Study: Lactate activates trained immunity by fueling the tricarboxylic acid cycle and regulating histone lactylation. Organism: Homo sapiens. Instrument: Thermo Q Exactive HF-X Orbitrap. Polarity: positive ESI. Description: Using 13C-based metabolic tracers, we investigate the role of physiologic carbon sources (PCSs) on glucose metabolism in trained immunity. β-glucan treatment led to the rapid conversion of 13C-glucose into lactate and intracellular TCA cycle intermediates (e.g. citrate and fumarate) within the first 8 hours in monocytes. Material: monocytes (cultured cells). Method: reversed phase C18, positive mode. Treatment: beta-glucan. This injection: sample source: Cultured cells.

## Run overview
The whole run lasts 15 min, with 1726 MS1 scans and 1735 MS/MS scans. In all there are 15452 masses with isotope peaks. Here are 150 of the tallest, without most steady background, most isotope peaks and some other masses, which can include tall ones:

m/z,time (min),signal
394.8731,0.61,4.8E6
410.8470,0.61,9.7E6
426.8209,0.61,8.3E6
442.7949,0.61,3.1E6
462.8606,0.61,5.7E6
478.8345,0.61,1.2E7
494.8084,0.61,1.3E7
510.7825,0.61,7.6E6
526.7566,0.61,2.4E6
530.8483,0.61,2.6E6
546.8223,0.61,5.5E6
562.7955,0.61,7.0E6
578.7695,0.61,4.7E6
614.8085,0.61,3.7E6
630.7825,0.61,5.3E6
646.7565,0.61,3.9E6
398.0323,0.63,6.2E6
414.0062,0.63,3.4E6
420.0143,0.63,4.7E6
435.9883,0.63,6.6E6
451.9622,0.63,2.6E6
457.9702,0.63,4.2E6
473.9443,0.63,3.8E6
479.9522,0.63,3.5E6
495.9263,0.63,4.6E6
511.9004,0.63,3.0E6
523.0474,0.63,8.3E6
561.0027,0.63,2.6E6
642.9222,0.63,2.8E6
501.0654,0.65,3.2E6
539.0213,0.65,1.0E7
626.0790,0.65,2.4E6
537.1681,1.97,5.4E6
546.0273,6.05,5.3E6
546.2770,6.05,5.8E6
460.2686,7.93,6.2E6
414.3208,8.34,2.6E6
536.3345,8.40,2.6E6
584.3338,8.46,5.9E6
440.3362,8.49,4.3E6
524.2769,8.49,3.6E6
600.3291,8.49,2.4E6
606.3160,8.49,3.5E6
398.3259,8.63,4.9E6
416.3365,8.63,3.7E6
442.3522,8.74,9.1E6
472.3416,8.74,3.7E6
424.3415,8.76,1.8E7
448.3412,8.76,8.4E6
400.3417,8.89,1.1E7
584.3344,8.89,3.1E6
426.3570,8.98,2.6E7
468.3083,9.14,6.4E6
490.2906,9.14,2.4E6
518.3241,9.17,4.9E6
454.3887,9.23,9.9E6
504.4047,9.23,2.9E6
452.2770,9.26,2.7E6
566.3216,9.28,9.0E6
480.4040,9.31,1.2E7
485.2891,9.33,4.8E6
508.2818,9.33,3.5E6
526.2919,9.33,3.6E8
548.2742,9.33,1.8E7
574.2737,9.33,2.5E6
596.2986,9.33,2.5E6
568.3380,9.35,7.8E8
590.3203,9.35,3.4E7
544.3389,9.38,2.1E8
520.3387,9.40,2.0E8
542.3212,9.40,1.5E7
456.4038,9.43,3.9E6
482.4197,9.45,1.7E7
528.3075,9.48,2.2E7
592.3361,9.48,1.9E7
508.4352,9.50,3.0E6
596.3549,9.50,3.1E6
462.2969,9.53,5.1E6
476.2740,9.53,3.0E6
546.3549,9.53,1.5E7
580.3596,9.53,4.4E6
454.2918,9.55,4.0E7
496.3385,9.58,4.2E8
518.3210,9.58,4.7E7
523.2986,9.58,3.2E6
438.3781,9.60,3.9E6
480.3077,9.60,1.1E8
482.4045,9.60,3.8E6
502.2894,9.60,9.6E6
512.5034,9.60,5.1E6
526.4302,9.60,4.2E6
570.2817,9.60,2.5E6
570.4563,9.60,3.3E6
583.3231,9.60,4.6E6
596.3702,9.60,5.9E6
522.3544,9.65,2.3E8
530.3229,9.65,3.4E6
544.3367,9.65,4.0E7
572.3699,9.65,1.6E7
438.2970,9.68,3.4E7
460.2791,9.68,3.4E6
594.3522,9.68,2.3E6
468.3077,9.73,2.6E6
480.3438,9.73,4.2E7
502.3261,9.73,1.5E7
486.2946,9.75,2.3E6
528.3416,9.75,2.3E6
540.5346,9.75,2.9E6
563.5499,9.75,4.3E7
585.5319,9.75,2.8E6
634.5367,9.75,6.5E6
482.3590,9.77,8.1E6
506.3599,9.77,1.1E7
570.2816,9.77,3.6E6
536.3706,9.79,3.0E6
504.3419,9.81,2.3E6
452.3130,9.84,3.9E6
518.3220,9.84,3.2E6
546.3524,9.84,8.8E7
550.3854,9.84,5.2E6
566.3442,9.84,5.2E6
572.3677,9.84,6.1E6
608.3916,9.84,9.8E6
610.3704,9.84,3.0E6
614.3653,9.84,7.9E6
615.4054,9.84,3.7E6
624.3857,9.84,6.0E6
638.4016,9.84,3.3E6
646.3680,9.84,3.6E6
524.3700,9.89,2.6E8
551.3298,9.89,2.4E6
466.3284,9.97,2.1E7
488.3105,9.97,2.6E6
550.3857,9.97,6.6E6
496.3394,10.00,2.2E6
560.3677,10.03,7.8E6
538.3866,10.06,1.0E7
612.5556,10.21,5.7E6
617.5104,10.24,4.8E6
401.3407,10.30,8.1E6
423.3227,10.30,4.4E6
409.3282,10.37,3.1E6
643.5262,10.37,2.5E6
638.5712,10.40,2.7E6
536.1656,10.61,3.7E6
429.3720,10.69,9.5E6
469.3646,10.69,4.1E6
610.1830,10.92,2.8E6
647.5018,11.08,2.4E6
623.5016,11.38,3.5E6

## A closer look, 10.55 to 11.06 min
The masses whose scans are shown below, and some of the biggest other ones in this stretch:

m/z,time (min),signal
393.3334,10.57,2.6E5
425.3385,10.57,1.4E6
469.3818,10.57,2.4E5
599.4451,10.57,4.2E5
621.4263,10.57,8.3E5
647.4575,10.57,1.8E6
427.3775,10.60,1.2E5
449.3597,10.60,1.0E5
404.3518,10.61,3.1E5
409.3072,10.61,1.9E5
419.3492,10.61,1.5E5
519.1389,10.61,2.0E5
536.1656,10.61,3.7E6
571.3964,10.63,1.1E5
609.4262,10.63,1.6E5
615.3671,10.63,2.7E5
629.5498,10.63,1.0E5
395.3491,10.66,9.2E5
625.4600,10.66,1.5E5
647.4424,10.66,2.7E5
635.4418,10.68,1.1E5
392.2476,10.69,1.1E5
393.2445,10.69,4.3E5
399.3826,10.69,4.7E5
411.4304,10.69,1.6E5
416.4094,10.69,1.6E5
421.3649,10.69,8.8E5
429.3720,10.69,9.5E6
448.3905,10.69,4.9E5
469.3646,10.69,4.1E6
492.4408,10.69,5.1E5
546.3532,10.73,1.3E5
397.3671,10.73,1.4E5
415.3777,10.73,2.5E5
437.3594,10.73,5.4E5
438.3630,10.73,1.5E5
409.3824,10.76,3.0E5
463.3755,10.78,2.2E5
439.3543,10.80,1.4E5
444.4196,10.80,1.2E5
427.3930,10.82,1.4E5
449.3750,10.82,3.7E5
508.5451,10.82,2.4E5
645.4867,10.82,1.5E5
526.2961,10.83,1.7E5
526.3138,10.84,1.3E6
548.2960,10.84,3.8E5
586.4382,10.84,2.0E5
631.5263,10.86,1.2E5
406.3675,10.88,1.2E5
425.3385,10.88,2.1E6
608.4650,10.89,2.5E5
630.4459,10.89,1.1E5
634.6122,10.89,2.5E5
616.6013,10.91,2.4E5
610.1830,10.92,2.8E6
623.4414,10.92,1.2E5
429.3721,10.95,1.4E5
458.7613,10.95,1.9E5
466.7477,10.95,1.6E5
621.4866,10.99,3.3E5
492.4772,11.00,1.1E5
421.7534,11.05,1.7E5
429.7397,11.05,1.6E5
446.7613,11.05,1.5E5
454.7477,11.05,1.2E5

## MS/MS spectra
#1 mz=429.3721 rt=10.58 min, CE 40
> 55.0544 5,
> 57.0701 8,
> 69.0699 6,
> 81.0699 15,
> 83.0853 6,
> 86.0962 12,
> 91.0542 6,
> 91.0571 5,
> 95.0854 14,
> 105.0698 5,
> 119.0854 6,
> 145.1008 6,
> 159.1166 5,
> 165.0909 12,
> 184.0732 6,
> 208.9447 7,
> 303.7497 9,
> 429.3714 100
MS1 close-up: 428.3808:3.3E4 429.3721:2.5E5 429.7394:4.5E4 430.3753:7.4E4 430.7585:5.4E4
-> By mass alone: 159.1166 C12H15+, 145.1008 C11H13+, 119.0854 C9H11+, 105.0698 C8H9+, 95.0854 C7H11+, 91.0542 C7H7+, 86.0962 C5H12N+, 83.0853 C6H11+, 81.0699 C6H9+, 69.0699 C5H9+, 57.0701 C4H9+, 55.0544 C4H7+.

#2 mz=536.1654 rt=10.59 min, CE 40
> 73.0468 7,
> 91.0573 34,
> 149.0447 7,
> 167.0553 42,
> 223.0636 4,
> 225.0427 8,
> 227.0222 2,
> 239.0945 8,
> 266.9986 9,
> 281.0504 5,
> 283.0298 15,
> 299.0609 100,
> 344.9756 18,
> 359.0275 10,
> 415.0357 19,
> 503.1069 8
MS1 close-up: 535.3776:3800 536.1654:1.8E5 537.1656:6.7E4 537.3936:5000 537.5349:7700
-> Likely siloxane background ion. Estimated probability 0.95.

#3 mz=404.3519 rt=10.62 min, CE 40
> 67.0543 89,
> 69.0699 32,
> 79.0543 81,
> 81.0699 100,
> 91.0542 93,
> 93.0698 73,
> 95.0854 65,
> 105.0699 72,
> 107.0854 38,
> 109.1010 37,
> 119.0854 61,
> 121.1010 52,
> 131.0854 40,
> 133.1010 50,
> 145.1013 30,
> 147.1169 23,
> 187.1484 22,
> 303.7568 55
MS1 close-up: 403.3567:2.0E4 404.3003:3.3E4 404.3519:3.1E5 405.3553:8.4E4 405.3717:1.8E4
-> Best ion formula, uncertain: C26H46NO2+. Estimated probability 0.80.
Peaks: 67.0543 C5H7+; 69.0699 C5H9+; 79.0543 C6H7+; 81.0699 C6H9+; 91.0542 C7H7+; 93.0698 C7H9+; 95.0854 C7H11+; 105.0699 C8H9+; 107.0854 C8H11+; 109.1010 C8H13+; 119.0854 C9H11+; 121.1010 C9H13+; 131.0854 C10H11+; 133.1010 C10H13+; 145.1013 C11H13+; 147.1169 C11H15+; 187.1484 C14H19+

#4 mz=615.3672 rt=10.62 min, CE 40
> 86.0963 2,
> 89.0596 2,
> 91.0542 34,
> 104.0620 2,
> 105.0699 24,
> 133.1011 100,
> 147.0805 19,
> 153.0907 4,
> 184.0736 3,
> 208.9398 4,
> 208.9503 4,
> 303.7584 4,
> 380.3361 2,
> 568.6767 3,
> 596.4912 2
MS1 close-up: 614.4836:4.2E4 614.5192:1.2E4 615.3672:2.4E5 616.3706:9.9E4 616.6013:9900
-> Formula candidates: C39H51O6+, score 0.53. The first would be C39H50O6 as [M+H]+. Under C39H51O6+: assigned ions: 147.0805 C10H11O+, 133.1011 C10H13+, 105.0699 C8H9+, 91.0542 C7H7+.

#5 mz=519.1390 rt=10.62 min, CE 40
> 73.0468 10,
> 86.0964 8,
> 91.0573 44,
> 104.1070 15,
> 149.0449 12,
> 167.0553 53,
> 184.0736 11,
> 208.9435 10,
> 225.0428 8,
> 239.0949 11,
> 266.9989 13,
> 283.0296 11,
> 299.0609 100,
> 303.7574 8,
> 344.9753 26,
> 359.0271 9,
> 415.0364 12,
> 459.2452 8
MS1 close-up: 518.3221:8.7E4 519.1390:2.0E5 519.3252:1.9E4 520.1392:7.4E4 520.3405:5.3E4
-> Likely siloxane background ion. Estimated probability 0.95.

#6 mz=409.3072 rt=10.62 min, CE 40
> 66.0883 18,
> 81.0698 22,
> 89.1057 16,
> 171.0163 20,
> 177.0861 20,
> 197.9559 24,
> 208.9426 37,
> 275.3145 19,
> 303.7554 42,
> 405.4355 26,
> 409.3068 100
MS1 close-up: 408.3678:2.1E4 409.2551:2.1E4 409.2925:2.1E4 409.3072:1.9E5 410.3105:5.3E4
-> Best ion formula, uncertain: C26H42NaO2+. Another ion of the same compound would help confirm this. Much of the strong signal is not assigned to this ion.

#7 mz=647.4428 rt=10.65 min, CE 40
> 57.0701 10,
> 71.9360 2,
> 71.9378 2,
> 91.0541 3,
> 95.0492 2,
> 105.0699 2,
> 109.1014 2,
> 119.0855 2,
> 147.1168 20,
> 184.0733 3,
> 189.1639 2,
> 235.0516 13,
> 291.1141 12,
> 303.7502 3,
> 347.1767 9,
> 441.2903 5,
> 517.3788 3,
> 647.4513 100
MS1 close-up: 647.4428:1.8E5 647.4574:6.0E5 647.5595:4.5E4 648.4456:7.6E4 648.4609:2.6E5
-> By mass alone: 147.1168 C11H15+, 119.0855 C9H11+, 109.1014 C8H13+, 105.0699 C8H9+, 95.0492 C6H7O+, 91.0541 C7H7+, 57.0701 C4H9+. The spectrum may be mixed.

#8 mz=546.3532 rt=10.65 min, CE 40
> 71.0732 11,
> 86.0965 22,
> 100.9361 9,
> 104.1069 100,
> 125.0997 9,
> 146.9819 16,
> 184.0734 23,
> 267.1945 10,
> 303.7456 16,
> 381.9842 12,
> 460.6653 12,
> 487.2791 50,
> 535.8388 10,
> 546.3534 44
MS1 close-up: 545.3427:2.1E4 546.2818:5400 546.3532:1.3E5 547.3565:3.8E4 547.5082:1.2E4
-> Best ion formula, uncertain: C26H54NNaO7P+. Estimated probability 0.67.
Peaks: 86.0965 C5H12N+; 104.1069 C5H14NO+; 146.9819 C2H5NaO4P+; 267.1945 C16H27O3+; 487.2791 C23H45NaO7P+ loss of C3H9N; 546.3534 C26H54NNaO7P+ precursor

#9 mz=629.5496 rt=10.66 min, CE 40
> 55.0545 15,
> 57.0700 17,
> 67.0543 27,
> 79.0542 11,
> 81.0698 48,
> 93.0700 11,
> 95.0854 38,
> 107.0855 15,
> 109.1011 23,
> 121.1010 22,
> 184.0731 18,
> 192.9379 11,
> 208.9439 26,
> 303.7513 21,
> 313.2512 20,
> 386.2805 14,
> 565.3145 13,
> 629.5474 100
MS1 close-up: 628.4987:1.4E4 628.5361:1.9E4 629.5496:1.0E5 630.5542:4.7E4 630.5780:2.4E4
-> Formula candidates: C41H73O4+, score 0.66. The first would be C41H72O4 as [M+H]+. Under C41H73O4+: assigned ions: 313.2512 C22H33O+, 121.1010 C9H13+, 109.1011 C8H13+, 107.0855 C8H11+, 95.0854 C7H11+, 93.0700 C7H9+, 81.0698 C6H9+, 79.0542 C6H7+, 67.0543 C5H7+, 57.0700 C4H9+, 55.0545 C4H7+.

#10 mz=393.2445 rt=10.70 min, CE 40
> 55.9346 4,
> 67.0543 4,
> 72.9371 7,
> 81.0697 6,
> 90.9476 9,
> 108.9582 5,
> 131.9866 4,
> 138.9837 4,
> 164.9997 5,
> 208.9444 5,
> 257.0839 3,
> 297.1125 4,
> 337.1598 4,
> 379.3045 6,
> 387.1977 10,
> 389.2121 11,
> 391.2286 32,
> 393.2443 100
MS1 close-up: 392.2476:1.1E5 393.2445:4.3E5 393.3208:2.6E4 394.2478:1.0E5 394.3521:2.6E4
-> By mass alone: 81.0697 C6H9+, 67.0543 C5H7+.

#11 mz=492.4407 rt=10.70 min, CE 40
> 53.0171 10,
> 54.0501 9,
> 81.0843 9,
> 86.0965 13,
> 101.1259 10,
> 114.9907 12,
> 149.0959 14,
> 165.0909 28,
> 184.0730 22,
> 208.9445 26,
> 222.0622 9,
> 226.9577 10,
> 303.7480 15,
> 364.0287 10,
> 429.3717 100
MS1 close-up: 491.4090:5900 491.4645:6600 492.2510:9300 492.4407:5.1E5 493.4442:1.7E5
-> Best ion formula, uncertain: C31H58NO3+. Estimated probability 0.76.
Peaks: 86.0965 C5H12N+; 149.0959 C10H13O+; 165.0909 C10H13O2+; 429.3717 C29H49O2+

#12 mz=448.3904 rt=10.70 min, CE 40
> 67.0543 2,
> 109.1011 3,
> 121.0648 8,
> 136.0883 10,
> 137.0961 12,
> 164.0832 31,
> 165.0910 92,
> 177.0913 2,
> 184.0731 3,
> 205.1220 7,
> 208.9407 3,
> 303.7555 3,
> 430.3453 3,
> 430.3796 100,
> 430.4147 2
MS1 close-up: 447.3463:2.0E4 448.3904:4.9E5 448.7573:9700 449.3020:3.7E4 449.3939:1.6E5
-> Formula candidates: C27H50N3O2+, score 0.74. The first would be C27H49N3O2 as [M+H]+. Under C27H50N3O2+: fragment formulas: 430.3796 C27H48N3O+, 205.1220 C13H17O2+, 165.0910 C10H13O2+, 137.0961 C9H13O+, 121.0648 C8H9O+. Precursor loses H2O to 430.3796.

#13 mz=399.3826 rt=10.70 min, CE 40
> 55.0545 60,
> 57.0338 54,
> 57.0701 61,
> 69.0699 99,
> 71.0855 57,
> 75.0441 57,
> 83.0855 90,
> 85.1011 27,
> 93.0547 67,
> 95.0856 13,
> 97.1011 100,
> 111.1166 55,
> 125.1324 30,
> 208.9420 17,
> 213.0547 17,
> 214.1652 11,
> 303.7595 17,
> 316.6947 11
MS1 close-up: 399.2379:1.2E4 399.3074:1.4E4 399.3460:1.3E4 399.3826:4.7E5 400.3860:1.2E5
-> Tentatively the lipid MG O-22:1 (C25H50O3, [M+H]+). Estimated probability 0.66.
Peaks: 55.0545 C4H7+; 57.0338 C3H5O+; 57.0701 C4H9+; 69.0699 C5H9+; 71.0855 C5H11+; 75.0441 C3H7O2+; 83.0855 C6H11+; 85.1011 C6H13+; 93.0547 C3H9O3+; 95.0856 C7H11+; 97.1011 C7H13+; 111.1166 C8H15+; 125.1324 C9H17+

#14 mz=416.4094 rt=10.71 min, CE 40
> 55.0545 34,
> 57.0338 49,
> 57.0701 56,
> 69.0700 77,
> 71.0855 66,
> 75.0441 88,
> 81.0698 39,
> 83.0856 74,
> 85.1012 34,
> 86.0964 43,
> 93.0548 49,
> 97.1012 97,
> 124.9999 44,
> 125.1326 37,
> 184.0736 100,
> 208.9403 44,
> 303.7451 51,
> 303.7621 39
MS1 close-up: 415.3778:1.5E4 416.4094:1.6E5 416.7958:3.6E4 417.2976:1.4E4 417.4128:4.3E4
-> Elutes with scan 13, and together they fit one molecule, C25H50O3, as [M+H]+ there and [M+NH4]+ here. Going by this scan only: By mass alone: 125.1326 C9H17+, 97.1012 C7H13+, 93.0548 C3H9O3+, 86.0964 C5H12N+, 85.1012 C6H13+, 83.0856 C6H11+, 81.0698 C6H9+, 75.0441 C3H7O2+, 71.0855 C5H11+, 69.0700 C5H9+, 57.0701 C4H9+, 57.0338 C3H5O+, 55.0545 C4H7+.

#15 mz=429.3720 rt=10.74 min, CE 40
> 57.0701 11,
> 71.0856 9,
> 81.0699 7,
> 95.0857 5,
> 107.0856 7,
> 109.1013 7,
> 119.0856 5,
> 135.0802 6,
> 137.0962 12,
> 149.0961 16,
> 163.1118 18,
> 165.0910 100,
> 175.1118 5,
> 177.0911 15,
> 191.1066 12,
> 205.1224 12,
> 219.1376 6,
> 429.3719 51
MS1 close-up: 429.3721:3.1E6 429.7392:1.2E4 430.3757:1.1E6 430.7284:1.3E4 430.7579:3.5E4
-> The ion is C29H49O2+. Estimated probability 0.98.
Peaks: 57.0701 C4H9+; 71.0856 C5H11+; 81.0699 C6H9+; 95.0857 C7H11+; 107.0856 C8H11+; 109.1013 C8H13+; 119.0856 C9H11+; 135.0802 C9H11O+; 137.0962 C9H13O+; 149.0961 C10H13O+; 163.1118 C11H15O+; 165.0910 C10H13O2+; 175.1118 C12H15O+; 177.0911 C11H13O2+; 191.1066 C12H15O2+; 205.1224 C13H17O2+; 219.1376 C14H19O2+; 429.3719 C29H49O2+ precursor

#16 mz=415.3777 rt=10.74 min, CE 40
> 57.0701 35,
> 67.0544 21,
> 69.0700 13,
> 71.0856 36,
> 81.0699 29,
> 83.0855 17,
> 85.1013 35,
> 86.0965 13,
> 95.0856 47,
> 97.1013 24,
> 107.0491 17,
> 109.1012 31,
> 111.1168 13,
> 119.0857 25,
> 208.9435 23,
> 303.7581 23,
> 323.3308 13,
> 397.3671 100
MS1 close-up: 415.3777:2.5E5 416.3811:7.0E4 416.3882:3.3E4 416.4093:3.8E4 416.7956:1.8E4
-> Precursor loses H2O to 397.3671. By mass alone: 119.0857 C9H11+, 111.1168 C8H15+, 109.1012 C8H13+, 107.0491 C7H7O+, 97.1013 C7H13+, 95.0856 C7H11+, 86.0965 C5H12N+, 85.1013 C6H13+, 83.0855 C6H11+, 81.0699 C6H9+, 71.0856 C5H11+, 69.0700 C5H9+, 67.0544 C5H7+, 57.0701 C4H9+.

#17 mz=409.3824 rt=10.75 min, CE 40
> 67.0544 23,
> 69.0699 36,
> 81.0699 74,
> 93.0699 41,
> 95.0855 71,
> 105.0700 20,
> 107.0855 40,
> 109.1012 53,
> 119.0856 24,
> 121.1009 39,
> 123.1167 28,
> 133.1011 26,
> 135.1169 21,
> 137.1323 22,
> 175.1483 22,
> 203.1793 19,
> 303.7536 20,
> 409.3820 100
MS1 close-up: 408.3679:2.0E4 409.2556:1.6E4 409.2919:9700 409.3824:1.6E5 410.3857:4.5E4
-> The ion is C30H49+. Estimated probability 1.00.
Peaks: 67.0544 C5H7+; 69.0699 C5H9+; 81.0699 C6H9+; 93.0699 C7H9+; 95.0855 C7H11+; 105.0700 C8H9+; 107.0855 C8H11+; 109.1012 C8H13+; 119.0856 C9H11+; 121.1009 C9H13+; 123.1167 C9H15+; 133.1011 C10H13+; 135.1169 C10H15+; 137.1323 C10H17+; 175.1483 C13H19+; 203.1793 C15H23+; 409.3820 C30H49+ precursor

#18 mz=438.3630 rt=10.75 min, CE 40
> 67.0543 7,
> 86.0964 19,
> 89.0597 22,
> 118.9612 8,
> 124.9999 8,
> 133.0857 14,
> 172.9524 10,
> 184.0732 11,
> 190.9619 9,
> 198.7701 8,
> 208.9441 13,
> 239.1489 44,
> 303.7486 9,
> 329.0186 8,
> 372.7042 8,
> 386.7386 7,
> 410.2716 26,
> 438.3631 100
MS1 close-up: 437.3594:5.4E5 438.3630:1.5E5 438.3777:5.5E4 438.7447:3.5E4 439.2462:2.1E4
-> By mass alone: 133.0857 C6H13O3+, 89.0597 C4H9O2+, 86.0964 C5H12N+, 67.0543 C5H7+. The spectrum may be mixed.

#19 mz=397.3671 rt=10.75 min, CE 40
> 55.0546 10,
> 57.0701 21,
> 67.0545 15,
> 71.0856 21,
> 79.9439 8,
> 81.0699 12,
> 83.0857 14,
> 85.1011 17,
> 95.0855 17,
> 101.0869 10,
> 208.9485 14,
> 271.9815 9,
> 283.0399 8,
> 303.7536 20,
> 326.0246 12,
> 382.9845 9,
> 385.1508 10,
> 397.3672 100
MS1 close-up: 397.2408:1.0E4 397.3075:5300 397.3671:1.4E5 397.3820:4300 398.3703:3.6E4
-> The ion is C25H49O3+. Estimated probability 0.95.
Peaks: 55.0546 C4H7+; 57.0701 C4H9+; 67.0545 C5H7+; 71.0856 C5H11+; 81.0699 C6H9+; 83.0857 C6H11+; 85.1011 C6H13+; 95.0855 C7H11+; 397.3672 C25H49O3+ precursor

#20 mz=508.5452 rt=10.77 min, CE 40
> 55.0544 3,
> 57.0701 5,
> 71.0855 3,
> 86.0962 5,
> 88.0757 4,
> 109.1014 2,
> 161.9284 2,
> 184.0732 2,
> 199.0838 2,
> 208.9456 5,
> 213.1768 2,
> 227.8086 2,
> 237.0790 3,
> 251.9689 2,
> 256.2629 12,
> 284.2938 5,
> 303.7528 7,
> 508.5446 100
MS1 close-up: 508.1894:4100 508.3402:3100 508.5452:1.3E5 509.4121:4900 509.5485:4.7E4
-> Likely formula C34H69NO ([M+H]+, ion C34H70NO+). Estimated probability 0.73.
Peaks: 55.0544 C4H7+; 57.0701 C4H9+; 71.0855 C5H11+; 86.0962 C5H12N+; 88.0757 C4H10NO+; 109.1014 C8H13+; 256.2629 C16H34NO+; 284.2938 C18H38NO+; 508.5446 C34H70NO+ precursor

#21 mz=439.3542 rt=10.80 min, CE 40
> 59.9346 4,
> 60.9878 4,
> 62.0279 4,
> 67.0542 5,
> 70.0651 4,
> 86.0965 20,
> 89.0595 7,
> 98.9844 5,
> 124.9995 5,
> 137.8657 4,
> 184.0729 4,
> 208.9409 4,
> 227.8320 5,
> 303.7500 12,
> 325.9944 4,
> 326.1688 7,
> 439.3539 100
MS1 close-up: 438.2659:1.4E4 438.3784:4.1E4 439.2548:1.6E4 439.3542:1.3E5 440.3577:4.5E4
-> By mass alone: 89.0595 C4H9O2+, 86.0965 C5H12N+, 70.0651 C4H8N+, 67.0542 C5H7+.

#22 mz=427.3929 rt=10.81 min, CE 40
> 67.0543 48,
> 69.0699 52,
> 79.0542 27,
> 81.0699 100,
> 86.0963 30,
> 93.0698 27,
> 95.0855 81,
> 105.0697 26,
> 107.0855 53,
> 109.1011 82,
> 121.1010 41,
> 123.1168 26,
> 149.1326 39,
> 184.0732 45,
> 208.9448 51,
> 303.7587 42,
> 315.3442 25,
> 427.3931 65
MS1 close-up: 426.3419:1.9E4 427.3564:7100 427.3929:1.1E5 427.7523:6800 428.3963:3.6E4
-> By mass alone: 149.1326 C11H17+, 123.1168 C9H15+, 121.1010 C9H13+, 109.1011 C8H13+, 107.0855 C8H11+, 105.0697 C8H9+, 95.0855 C7H11+, 93.0698 C7H9+, 86.0963 C5H12N+, 81.0699 C6H9+, 79.0542 C6H7+, 69.0699 C5H9+, 67.0543 C5H7+.

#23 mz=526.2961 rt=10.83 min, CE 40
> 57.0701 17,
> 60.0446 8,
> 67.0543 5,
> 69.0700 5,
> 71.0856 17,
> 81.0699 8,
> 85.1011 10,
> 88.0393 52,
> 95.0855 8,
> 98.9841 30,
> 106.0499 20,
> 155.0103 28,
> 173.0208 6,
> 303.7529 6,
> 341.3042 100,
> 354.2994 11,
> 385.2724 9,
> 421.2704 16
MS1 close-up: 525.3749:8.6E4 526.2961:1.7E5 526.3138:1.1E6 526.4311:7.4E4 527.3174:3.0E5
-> Formula candidates: C24H49NO7PS+, score 0.10. By mass alone: 106.0499 C3H8NO3+, 95.0855 C7H11+, 88.0393 C3H6NO2+, 85.1011 C6H13+, 81.0699 C6H9+, 71.0856 C5H11+, 69.0700 C5H9+, 67.0543 C5H7+, 60.0446 C2H6NO+, 57.0701 C4H9+. The spectrum may be mixed.

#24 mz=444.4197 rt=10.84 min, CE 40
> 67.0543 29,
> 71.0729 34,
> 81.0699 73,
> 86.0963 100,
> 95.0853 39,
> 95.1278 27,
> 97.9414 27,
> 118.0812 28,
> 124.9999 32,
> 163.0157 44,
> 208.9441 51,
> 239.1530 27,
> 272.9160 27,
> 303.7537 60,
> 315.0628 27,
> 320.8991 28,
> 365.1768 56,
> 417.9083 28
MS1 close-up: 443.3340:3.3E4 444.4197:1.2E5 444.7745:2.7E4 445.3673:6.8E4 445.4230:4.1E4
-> Best ion formula, uncertain: C30H54NO+. Much of the strong signal is not assigned to this ion. The spectrum may be mixed.

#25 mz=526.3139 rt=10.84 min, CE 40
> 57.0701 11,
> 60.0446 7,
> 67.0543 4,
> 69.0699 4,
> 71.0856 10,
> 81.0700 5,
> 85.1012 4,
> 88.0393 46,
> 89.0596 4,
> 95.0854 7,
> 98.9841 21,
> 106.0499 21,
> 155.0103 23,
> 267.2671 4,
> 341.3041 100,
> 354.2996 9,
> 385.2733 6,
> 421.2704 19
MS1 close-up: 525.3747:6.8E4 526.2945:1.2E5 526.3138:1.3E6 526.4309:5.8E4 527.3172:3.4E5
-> Level 3: C24H48NO9P | [M+H]+ | LPS 18:0 or isomer.
Peaks: 95.0854 C7H11+; 98.9841 H4O4P+; 106.0499 C3H8NO3+; 155.0103 C3H8O5P+; 267.2671 C18H35O+; 341.3041 C21H41O3+; 354.2996 C21H40NO3+; 421.2704 C21H42O6P+

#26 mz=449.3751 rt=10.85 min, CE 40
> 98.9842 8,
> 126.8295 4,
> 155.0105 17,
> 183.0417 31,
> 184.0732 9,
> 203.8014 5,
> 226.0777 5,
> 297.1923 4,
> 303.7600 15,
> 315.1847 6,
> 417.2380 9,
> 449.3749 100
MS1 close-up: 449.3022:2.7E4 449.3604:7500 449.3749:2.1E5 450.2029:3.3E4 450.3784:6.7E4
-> The ion is C30H50NaO+. Another ion of the same compound would help confirm this.

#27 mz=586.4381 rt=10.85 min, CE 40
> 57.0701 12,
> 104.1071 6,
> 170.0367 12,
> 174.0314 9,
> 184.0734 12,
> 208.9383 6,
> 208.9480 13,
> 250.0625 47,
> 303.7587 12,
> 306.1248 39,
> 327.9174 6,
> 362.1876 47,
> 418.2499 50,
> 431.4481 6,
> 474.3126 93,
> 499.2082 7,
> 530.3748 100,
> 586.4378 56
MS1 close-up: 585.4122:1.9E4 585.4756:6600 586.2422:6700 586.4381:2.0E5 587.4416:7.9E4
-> Likely formula C36H60NO3P ([M+H]+, ion C36H61NO3P+). Estimated probability 0.78. Likely class: Benzene and substituted derivatives.
Ranked candidates for C36H60NO3P [M+H]+: CCCCN(CCCC)P(=O)(Oc1ccc(C(C)(C)C)cc1C(C)(C)C)Oc1ccc(C(C)(C)C)cc1C(C)(C)C (in silico), p=0.11; CC(C)(C)c1cc(C(C)(C)C)c(OP(N)(=O)Oc2c(C(C)(C)C)cc(C(C)(C)C)cc2C(C)(C)C)c(C(C)(C)C)c1 (in silico), p=0.03; none of these, p=0.86
Peaks: 57.0701 C4H9+; 174.0314 C6H9NO3P+; 250.0625 C12H13NO3P+; 306.1248 C16H21NO3P+; 362.1876 C20H29NO3P+; 418.2499 C24H37NO3P+; 474.3126 C28H45NO3P+; 530.3748 C32H53NO3P+ loss of C4H8; 586.4378 C36H61NO3P+ precursor

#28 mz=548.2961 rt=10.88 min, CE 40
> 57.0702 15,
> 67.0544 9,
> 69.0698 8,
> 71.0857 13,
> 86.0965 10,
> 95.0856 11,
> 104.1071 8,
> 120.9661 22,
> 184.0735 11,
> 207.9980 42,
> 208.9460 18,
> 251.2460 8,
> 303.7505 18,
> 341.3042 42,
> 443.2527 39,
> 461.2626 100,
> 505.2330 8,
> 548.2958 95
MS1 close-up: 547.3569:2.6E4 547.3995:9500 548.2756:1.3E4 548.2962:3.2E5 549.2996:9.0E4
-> Appears at about the same time as scan 25, and the two masses fit one molecule, C24H48NO9P, as [M+H]+ there and [M+Na]+ here. Tentatively the lipid LPS 18:0 (C24H48NO9P, [M+Na]+). Estimated probability 0.58.
Peaks: 57.0702 C4H9+; 67.0544 C5H7+; 69.0698 C5H9+; 71.0857 C5H11+; 86.0965 C5H12N+; 95.0856 C7H11+; 104.1071 C5H14NO+; 207.9980 C3H8NNaO6P+; 208.9460 C2H3NaO8P+; 341.3042 C21H41O3+; 443.2527 C21H41NaO6P+; 461.2626 C21H43NaO7P+ loss of C3H5NO2; 548.2958 C24H48NNaO9P+ precursor

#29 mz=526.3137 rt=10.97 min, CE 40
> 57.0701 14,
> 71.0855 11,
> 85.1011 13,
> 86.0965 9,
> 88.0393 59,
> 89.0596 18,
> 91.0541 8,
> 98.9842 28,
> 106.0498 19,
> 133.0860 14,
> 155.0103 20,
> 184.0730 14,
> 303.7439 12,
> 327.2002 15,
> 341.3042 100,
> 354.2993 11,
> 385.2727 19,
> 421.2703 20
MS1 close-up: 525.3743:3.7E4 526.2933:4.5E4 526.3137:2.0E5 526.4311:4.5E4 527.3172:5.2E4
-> Tentatively the lipid LPS 18:0 (C24H48NO9P, [M+H]+). Estimated probability 0.66.
Peaks: 57.0701 C4H9+; 71.0855 C5H11+; 85.1011 C6H13+; 86.0965 C5H12N+; 88.0393 C3H6NO2+; 89.0596 C4H9O2+; 91.0541 C7H7+; 98.9842 H4O4P+; 106.0498 C3H8NO3+; 133.0860 C6H13O3+; 155.0103 C3H8O5P+; 341.3042 C21H41O3+; 354.2993 C21H40NO3+; 385.2727 C18H42O6P+; 421.2703 C21H42O6P+

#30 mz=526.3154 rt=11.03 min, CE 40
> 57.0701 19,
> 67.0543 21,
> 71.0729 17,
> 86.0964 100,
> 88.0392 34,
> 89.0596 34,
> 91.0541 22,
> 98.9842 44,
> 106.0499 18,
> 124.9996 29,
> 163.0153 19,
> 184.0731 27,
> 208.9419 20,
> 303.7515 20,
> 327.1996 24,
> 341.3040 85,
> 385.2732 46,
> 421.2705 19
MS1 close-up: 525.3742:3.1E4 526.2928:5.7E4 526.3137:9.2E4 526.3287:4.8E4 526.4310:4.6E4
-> Tentatively the lipid LPS 18:0 (C24H48NO9P, [M+H]+). A better scan would help confirm this. Estimated probability 0.61. The spectrum may be mixed.
Peaks: 57.0701 C4H9+; 67.0543 C5H7+; 86.0964 C5H12N+; 88.0392 C3H6NO2+; 89.0596 C4H9O2+; 91.0541 C7H7+; 98.9842 H4O4P+; 106.0499 C3H8NO3+; 124.9996 C2H6O4P+; 163.0153 C5H8O4P+; 341.3040 C21H41O3+; 421.2705 C21H42O6P+

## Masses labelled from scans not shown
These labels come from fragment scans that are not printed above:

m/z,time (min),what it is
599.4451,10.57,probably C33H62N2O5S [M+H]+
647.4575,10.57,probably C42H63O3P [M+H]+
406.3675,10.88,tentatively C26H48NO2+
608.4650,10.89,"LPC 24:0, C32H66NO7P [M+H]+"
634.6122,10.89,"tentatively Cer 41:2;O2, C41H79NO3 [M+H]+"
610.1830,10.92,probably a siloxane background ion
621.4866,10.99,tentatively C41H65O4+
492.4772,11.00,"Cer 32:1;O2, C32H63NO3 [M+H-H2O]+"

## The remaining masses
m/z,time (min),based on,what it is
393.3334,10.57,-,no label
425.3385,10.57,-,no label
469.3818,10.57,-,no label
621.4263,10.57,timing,probably [M+Na]+ of the molecule that gives 599.4451 (C33H62N2O5S)
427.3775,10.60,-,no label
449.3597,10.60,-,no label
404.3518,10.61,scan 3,tentatively C26H46NO2+
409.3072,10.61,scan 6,tentatively C26H42NaO2+ (the spectrum may be mixed)
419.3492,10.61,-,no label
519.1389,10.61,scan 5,probably a siloxane background ion
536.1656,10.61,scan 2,probably a siloxane background ion
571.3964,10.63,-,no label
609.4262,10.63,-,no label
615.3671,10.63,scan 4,no label
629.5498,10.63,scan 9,no label
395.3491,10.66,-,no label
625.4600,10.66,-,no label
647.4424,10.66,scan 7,no label
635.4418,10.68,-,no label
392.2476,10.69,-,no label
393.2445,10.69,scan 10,no label
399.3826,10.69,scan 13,"tentatively MG O-22:1, C25H50O3 [M+H]+"
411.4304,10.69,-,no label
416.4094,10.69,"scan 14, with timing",probably [M+NH4]+ of the molecule that gives 399.3826 (tentatively MG O-22:1)
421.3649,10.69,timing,probably [M+Na]+ of the molecule that gives 399.3826 (tentatively MG O-22:1)
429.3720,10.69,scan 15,C29H49O2+
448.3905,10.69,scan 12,no label
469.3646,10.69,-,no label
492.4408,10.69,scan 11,tentatively C31H58NO3+
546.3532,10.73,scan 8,tentatively C26H54NNaO7P+
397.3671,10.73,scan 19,C25H49O3+
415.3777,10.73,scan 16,no label
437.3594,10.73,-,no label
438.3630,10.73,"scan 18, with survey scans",probably an isotope peak of 437.3594
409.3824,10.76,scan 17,C30H49+
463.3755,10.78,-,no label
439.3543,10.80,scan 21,no label
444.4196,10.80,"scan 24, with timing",probably [M+NH4]+ of the molecule that gives 449.3750 (C30H50O)
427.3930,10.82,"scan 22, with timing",probably [M+H]+ of the molecule that gives 449.3750 (C30H50O)
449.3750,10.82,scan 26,"probably C30H50NaO+, which with 427.3930 and 444.4196 fits [M+Na]+ of C30H50O"
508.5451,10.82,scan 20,probably C34H69NO [M+H]+
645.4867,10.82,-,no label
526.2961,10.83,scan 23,no label
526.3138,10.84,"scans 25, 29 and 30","tentatively LPS 18:0 or an isomer, C24H48NO9P [M+H]+"
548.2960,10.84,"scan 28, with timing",probably [M+Na]+ of the molecule that gives 526.3138 (tentatively LPS 18:0 or an isomer)
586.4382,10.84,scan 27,probably C36H60NO3P [M+H]+
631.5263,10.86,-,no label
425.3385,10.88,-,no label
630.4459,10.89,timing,probably [M+Na]+ of the molecule that gives 608.4650 (LPC 24:0)
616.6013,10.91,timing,probably [M+H-H2O]+ of the molecule that gives 634.6122 (tentatively Cer 41:2;O2)
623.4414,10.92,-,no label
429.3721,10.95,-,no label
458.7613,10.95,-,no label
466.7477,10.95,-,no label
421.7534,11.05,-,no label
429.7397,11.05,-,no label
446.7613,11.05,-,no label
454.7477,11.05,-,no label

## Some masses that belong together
- At 10.57 min, 2 masses probably come from one molecule, C33H62N2O5S: 599.4451 [M+H]+ and 621.4263 [M+Na]+.
- At 10.69 min, 3 masses probably come from one molecule, tentatively MG O-22:1 (C25H50O3): 399.3826 [M+H]+, 421.3649 [M+Na]+ and 416.4094 [M+NH4]+.
- At 10.82 min, 3 masses probably come from one molecule, C30H50O: 449.3750 [M+Na]+, 427.3930 [M+H]+ and 444.4196 [M+NH4]+.
- At 10.84 min, 2 masses probably come from one molecule, tentatively LPS 18:0 or an isomer (C24H48NO9P): 526.3138 [M+H]+ and 548.2960 [M+Na]+.
- At 10.89 min, 2 masses probably come from one molecule, LPC 24:0 (C32H66NO7P): 608.4650 [M+H]+ and 630.4459 [M+Na]+.
- At 10.89 min, 2 masses probably come from one molecule, tentatively Cer 41:2;O2 (C41H79NO3): 634.6122 [M+H]+ and 616.6013 [M+H-H2O]+.